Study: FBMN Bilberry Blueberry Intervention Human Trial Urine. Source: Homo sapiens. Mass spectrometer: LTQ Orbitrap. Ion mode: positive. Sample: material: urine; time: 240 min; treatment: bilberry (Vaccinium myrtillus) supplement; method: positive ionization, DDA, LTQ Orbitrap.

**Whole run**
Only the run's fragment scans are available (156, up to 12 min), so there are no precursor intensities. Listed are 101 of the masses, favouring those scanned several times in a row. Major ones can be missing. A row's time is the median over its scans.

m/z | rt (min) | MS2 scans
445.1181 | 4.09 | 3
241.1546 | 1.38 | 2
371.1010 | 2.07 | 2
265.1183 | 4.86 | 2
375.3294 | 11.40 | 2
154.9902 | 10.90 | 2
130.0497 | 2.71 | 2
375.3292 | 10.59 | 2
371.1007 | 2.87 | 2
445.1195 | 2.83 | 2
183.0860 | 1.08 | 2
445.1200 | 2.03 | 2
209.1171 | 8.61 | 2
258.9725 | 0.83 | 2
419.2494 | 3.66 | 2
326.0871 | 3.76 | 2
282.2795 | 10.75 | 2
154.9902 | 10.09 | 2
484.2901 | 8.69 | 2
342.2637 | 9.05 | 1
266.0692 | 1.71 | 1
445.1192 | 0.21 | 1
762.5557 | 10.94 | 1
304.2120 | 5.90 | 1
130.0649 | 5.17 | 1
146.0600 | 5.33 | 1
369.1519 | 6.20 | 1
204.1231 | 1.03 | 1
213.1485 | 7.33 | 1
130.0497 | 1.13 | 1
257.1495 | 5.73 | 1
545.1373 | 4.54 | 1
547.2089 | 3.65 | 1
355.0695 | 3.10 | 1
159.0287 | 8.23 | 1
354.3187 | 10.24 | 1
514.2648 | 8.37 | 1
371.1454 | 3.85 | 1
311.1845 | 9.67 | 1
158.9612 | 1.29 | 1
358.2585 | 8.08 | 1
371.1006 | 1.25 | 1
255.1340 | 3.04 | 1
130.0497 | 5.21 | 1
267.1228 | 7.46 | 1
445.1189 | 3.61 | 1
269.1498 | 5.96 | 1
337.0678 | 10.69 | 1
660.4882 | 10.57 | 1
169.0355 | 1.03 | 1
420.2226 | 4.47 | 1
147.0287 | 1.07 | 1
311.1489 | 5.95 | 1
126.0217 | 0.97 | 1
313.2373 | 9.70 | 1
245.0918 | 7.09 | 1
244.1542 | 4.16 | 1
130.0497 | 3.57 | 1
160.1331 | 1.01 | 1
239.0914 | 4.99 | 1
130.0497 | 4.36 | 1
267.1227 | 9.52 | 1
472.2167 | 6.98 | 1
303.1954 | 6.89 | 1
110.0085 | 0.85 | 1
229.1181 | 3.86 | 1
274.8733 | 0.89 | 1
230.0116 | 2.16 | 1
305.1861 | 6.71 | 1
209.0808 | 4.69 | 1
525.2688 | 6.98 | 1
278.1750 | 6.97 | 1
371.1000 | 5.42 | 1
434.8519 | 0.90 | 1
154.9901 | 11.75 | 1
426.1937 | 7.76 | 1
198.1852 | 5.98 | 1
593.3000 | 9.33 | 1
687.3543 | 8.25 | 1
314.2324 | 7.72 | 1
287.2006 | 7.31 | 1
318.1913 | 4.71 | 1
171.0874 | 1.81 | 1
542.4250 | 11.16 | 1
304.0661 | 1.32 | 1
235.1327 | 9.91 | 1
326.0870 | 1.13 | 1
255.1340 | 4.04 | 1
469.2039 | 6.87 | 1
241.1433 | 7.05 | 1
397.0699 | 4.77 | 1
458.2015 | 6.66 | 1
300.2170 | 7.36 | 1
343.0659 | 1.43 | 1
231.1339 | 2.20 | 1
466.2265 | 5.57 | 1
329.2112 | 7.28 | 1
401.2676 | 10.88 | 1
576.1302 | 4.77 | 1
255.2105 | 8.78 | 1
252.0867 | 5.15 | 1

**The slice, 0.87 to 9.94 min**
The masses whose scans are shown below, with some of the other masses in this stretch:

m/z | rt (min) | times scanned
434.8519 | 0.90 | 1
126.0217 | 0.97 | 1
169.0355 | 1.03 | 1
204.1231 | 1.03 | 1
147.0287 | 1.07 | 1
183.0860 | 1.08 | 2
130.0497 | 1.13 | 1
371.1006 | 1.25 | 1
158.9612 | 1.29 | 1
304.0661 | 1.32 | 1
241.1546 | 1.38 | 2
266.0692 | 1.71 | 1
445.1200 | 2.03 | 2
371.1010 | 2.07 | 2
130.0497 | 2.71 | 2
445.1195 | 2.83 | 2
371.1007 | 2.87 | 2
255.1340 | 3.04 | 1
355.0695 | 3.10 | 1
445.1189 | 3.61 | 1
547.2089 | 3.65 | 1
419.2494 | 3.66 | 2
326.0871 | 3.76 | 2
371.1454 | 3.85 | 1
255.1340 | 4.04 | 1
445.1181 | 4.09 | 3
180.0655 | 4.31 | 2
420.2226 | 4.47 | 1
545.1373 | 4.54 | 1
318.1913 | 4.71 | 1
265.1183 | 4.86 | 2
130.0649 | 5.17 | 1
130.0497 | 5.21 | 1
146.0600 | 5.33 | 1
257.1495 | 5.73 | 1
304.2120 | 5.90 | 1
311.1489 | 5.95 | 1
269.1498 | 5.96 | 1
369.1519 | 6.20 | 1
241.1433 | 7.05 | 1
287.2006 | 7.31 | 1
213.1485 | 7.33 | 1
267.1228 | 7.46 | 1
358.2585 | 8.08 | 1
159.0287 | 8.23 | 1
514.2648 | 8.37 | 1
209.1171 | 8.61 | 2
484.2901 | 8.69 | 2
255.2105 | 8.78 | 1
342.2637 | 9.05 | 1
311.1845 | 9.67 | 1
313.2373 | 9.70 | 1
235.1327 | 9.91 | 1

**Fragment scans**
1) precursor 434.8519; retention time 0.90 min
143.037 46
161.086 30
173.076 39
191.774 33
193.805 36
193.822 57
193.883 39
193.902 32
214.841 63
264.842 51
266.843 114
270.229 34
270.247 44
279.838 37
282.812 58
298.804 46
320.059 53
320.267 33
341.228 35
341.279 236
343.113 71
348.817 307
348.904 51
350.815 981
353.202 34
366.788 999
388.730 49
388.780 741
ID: Reads as inorganic or metal-containing ion. Estimated probability 0.65.

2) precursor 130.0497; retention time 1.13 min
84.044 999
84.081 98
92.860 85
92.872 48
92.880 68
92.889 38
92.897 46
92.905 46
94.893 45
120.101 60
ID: C5H8NO3+; most likely C5H7NO3 as [M+H]+. No structure assigned. Estimated probability 0.96.
Candidates for C5H7NO3 [M+H]+, with the chance of each: 19% Pyroglutamic acid, O=C1CCC(C(=O)O)N1; 81% not listed
Peak formulas, by exact mass: 84.044 = C4H6NO+

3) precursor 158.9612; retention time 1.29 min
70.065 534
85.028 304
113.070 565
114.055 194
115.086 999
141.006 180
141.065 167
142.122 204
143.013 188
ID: No annotation.

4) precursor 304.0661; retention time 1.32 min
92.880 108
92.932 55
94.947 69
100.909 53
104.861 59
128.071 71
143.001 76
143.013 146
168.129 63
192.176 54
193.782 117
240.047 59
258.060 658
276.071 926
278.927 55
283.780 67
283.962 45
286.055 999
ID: Ion formula probably C11H14NO9+. Estimated probability 0.73.
Peak formulas, by exact mass: 128.071 = C6H10NO2+; 258.060 = C10H12NO7+; 276.071 = C10H14NO8+; 286.055 = C11H12NO8+

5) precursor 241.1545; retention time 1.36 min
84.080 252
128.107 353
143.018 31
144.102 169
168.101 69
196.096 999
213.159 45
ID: Composition C12H21N2O3+; not identified further. Estimated probability 0.95.
Peak formulas, by exact mass: 84.080 = C5H10N+; 128.107 = C7H14NO+; 144.102 = C7H14NO2+; 168.101 = C9H14NO2+; 196.096 = C10H14NO3+; 213.159 = C11H21N2O2+

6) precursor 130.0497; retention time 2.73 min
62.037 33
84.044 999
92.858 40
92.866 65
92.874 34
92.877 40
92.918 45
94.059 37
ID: C5H8NO3+; most likely C5H7NO3 as [M+H]+. No structure assigned. Estimated probability 0.96.
Candidates for C5H7NO3 [M+H]+, with the chance of each: 19% Pyroglutamic acid, O=C1CCC(C(=O)O)N1; 81% not listed
Peak formulas, by exact mass: 84.044 = C4H6NO+

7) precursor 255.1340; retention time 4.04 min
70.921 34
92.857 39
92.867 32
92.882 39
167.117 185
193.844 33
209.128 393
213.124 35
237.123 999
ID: C12H19N2O4+; most likely C12H18N2O4 as [M+H]+. No structure assigned. Estimated probability 0.95. Class: Carboxylic acids and derivatives.
Candidates for C12H18N2O4 [M+H]+, with the chance of each: 11% 2-acetamido-6-(5-oxo-2H-pyrrol-1-yl)hexanoic acid, CC(=O)NC(CCCCN1CC=CC1=O)C(=O)O; 89% not listed
Peak formulas, by exact mass: 167.117 = C9H15N2O+; 209.128 = C11H17N2O2+; 237.123 = C12H17N2O3+

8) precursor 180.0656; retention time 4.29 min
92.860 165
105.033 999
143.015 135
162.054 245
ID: C9H10NO3+; most likely C9H9NO3 as [M+H]+. No structure assigned. Estimated probability 0.97.
Candidates for C9H9NO3 [M+H]+, with the chance of each: 48% Hippuric acid, O=C(O)CNC(=O)c1ccccc1; 52% not listed
Peak formulas, by exact mass: 105.033 = C7H5O+; 162.054 = C9H8NO2+

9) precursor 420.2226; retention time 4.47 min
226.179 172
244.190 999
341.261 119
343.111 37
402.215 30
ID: Ion formula probably C19H34NO9+. Estimated probability 0.84.
Peak formulas, by exact mass: 226.179 = C13H24NO2+; 244.190 = C13H26NO3+

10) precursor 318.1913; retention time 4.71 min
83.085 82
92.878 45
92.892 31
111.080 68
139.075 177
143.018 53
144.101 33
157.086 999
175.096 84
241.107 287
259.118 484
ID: Composition C15H28NO6+; not identified further. Estimated probability 1.00. Class: Fatty Acyls.
Peak formulas, by exact mass: 83.085 = C6H11+; 111.080 = C7H11O+; 139.075 = C8H11O2+; 157.086 = C8H13O3+; 175.096 = C8H15O4+; 241.107 = C12H17O5+; 259.118 = C12H19O6+

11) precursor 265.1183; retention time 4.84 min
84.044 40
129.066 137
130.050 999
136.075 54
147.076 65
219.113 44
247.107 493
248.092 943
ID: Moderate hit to Phenylacetylglutamine, NC(=O)CCC(NC(=O)Cc1ccccc1)C(=O)O; C13H16N2O4 as [M+H]+. The formula is firmer than the structure.
Peak formulas, by exact mass: 84.044 = C4H6NO+; 129.066 = C5H9N2O2+; 130.050 = C5H8NO3+; 136.075 = C8H10NO+; 147.076 = C5H11N2O3+; 247.107 = C13H15N2O3+; 248.092 = C13H14NO4+

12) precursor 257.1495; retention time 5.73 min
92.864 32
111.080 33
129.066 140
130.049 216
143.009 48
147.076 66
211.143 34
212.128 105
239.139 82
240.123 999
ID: C12H21N2O4+; most likely C12H20N2O4 as [M+H]+. No structure assigned. Estimated probability 0.93. Class: Carboxylic acids and derivatives.
Peak formulas, by exact mass: 129.066 = C5H9N2O2+; 130.049 = C5H8NO3+; 147.076 = C5H11N2O3+; 212.128 = C11H18NO3+; 239.139 = C12H19N2O3+; 240.123 = C12H18NO4+

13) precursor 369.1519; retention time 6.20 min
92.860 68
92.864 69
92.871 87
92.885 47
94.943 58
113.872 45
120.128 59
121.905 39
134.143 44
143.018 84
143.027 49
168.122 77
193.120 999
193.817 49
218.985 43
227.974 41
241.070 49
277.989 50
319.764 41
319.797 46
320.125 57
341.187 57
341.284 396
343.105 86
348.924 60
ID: Ion formula probably C16H26NaO8+. Estimated probability 0.56.
Peak formulas, by exact mass: 193.120 = C10H18NaO2+; 241.070 = C11H13O6+

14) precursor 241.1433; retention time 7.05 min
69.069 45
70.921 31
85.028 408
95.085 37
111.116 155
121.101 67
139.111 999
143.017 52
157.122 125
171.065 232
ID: Composition C13H21O4+; not identified further. Estimated probability 0.98.
Peak formulas, by exact mass: 69.069 = C5H9+; 85.028 = C4H5O2+; 111.116 = C8H15+; 121.101 = C9H13+; 139.111 = C9H15O+; 157.122 = C9H17O2+; 171.065 = C8H11O4+

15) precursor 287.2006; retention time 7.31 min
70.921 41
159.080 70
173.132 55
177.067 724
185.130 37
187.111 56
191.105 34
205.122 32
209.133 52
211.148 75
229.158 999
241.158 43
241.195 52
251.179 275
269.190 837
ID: C19H27O2+; most likely C19H26O2 as [M+H]+. No structure assigned. Estimated probability 0.91.
Peak formulas, by exact mass: 159.080 = C11H11O+; 173.132 = C13H17+; 187.111 = C13H15O+; 209.133 = C16H17+; 211.148 = C16H19+; 229.158 = C16H21O+; 241.158 = C17H21O+; 241.195 = C18H25+; 251.179 = C19H23+; 269.190 = C19H25O+

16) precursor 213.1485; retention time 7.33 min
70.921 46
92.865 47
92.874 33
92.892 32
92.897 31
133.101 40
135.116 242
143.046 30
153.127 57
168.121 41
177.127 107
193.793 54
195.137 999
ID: C12H21O3+; most likely C12H20O3 as [M+H]+. No structure assigned. Estimated probability 0.93.
Candidates for C12H20O3 [M+H]+, with the chance of each: 26% cucurbic acid, CCC=CCC1C(O)CCC1CC(=O)O; 74% not listed
Peak formulas, by exact mass: 135.116 = C10H15+; 153.127 = C10H17O+; 177.127 = C12H17O+; 195.137 = C12H19O2+

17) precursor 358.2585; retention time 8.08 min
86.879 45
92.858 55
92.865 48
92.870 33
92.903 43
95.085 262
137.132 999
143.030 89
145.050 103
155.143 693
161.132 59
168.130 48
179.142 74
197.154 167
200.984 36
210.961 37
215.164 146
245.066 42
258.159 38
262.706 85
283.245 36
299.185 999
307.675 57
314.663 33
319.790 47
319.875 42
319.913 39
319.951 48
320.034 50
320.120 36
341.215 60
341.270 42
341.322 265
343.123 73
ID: Composition C19H36NO5+; not identified further. Estimated probability 0.99.
Peak formulas, by exact mass: 95.085 = C7H11+; 137.132 = C10H17+; 145.050 = C6H9O4+; 155.143 = C10H19O+; 161.132 = C12H17+; 179.142 = C12H19O+; 197.154 = C12H21O2+; 215.164 = C12H23O3+; 299.185 = C16H27O5+

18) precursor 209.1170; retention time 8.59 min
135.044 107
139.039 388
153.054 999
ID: Composition C12H17O3+; not identified further. Estimated probability 1.00.
Peak formulas, by exact mass: 135.044 = C8H7O2+; 139.039 = C7H7O3+; 153.054 = C8H9O3+

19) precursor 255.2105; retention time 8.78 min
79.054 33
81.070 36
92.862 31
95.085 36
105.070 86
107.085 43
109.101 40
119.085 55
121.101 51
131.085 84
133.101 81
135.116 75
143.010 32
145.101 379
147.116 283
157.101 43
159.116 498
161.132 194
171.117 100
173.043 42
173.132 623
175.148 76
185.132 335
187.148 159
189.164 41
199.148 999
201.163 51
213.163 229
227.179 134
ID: Composition C19H27+; not identified further. Estimated probability 1.00.
Peak formulas, by exact mass: 105.070 = C8H9+; 107.085 = C8H11+; 109.101 = C8H13+; 119.085 = C9H11+; 121.101 = C9H13+; 131.085 = C10H11+; 133.101 = C10H13+; 135.116 = C10H15+; 145.101 = C11H13+; 147.116 = C11H15+; 157.101 = C12H13+; 159.116 = C12H15+; 161.132 = C12H17+; 171.117 = C13H15+; 173.132 = C13H17+; 175.148 = C13H19+; 185.132 = C14H17+; 187.148 = C14H19+; 189.164 = C14H21+; 199.148 = C15H19+; 201.163 = C15H21+; 213.163 = C16H21+; 227.179 = C17H23+

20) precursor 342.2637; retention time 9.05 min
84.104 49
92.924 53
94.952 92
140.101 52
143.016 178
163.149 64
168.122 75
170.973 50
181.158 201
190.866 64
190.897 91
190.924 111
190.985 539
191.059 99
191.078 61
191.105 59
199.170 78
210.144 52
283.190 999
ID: Composition C19H36NO4+; not identified further. Estimated probability 0.92.
Peak formulas, by exact mass: 181.158 = C12H21O+; 283.190 = C16H27O4+

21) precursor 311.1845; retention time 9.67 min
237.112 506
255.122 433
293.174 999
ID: C17H27O5+; most likely C17H26O5 as [M+H]+. No structure assigned. Estimated probability 0.98.
Peak formulas, by exact mass: 237.112 = C13H17O4+; 255.122 = C13H19O5+; 293.174 = C17H25O4+

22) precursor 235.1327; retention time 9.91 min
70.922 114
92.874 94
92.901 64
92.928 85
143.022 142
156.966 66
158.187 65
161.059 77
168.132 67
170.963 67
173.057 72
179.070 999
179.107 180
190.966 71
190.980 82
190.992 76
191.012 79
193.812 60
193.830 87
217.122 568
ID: Composition C14H19O3+; not identified further. Estimated probability 0.98.
Peak formulas, by exact mass: 161.059 = C10H9O2+; 179.070 = C10H11O3+; 179.107 = C11H15O2+; 217.122 = C14H17O2+

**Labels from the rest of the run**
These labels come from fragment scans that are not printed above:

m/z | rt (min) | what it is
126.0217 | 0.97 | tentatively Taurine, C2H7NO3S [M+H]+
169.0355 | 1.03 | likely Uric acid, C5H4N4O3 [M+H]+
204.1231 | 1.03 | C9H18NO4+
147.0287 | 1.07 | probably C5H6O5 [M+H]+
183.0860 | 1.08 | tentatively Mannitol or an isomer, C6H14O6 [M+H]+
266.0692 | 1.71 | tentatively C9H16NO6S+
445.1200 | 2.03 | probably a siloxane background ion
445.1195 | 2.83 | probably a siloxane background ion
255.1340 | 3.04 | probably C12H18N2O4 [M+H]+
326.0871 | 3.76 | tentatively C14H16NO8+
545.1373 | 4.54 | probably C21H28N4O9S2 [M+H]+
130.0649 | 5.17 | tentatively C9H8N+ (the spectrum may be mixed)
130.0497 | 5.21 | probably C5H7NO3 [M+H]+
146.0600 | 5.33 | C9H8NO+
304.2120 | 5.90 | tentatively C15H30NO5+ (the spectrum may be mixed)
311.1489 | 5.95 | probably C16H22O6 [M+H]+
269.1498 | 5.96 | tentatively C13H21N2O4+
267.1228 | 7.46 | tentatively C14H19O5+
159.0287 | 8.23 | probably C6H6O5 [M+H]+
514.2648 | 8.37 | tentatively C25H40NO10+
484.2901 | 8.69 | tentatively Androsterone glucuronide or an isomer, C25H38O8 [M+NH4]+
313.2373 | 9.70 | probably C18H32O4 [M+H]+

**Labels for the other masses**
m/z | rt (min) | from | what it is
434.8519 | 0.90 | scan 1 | probably an inorganic or metal-containing ion
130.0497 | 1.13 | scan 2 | probably C5H7NO3 [M+H]+
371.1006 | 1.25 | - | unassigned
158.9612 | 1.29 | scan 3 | unassigned
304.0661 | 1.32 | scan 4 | tentatively C11H14NO9+
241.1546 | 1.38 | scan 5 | C12H21N2O3+
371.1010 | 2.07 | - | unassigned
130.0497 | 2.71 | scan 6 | probably C5H7NO3 [M+H]+
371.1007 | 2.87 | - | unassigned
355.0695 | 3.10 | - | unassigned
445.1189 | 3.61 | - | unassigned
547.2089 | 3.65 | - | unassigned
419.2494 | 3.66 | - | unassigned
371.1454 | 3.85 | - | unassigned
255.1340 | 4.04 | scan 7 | probably C12H18N2O4 [M+H]+
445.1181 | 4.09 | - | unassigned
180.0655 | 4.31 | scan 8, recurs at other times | probably C9H9NO3 [M+H]+ (perhaps background, or a peak's tail)
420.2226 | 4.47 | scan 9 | tentatively C19H34NO9+
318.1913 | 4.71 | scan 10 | C15H28NO6+
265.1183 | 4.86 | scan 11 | tentatively Phenylacetylglutamine or an isomer, C13H16N2O4 [M+H]+
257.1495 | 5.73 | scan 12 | probably C12H20N2O4 [M+H]+
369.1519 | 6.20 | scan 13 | tentatively C16H26NaO8+
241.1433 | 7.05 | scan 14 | C13H21O4+
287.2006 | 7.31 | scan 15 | probably C19H26O2 [M+H]+
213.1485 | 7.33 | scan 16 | probably C12H20O3 [M+H]+
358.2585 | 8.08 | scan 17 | C19H36NO5+
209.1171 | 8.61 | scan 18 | C12H17O3+
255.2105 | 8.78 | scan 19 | C19H27+
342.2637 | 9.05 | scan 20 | C19H36NO4+
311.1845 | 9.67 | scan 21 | probably C17H26O5 [M+H]+
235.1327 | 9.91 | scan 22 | C14H19O3+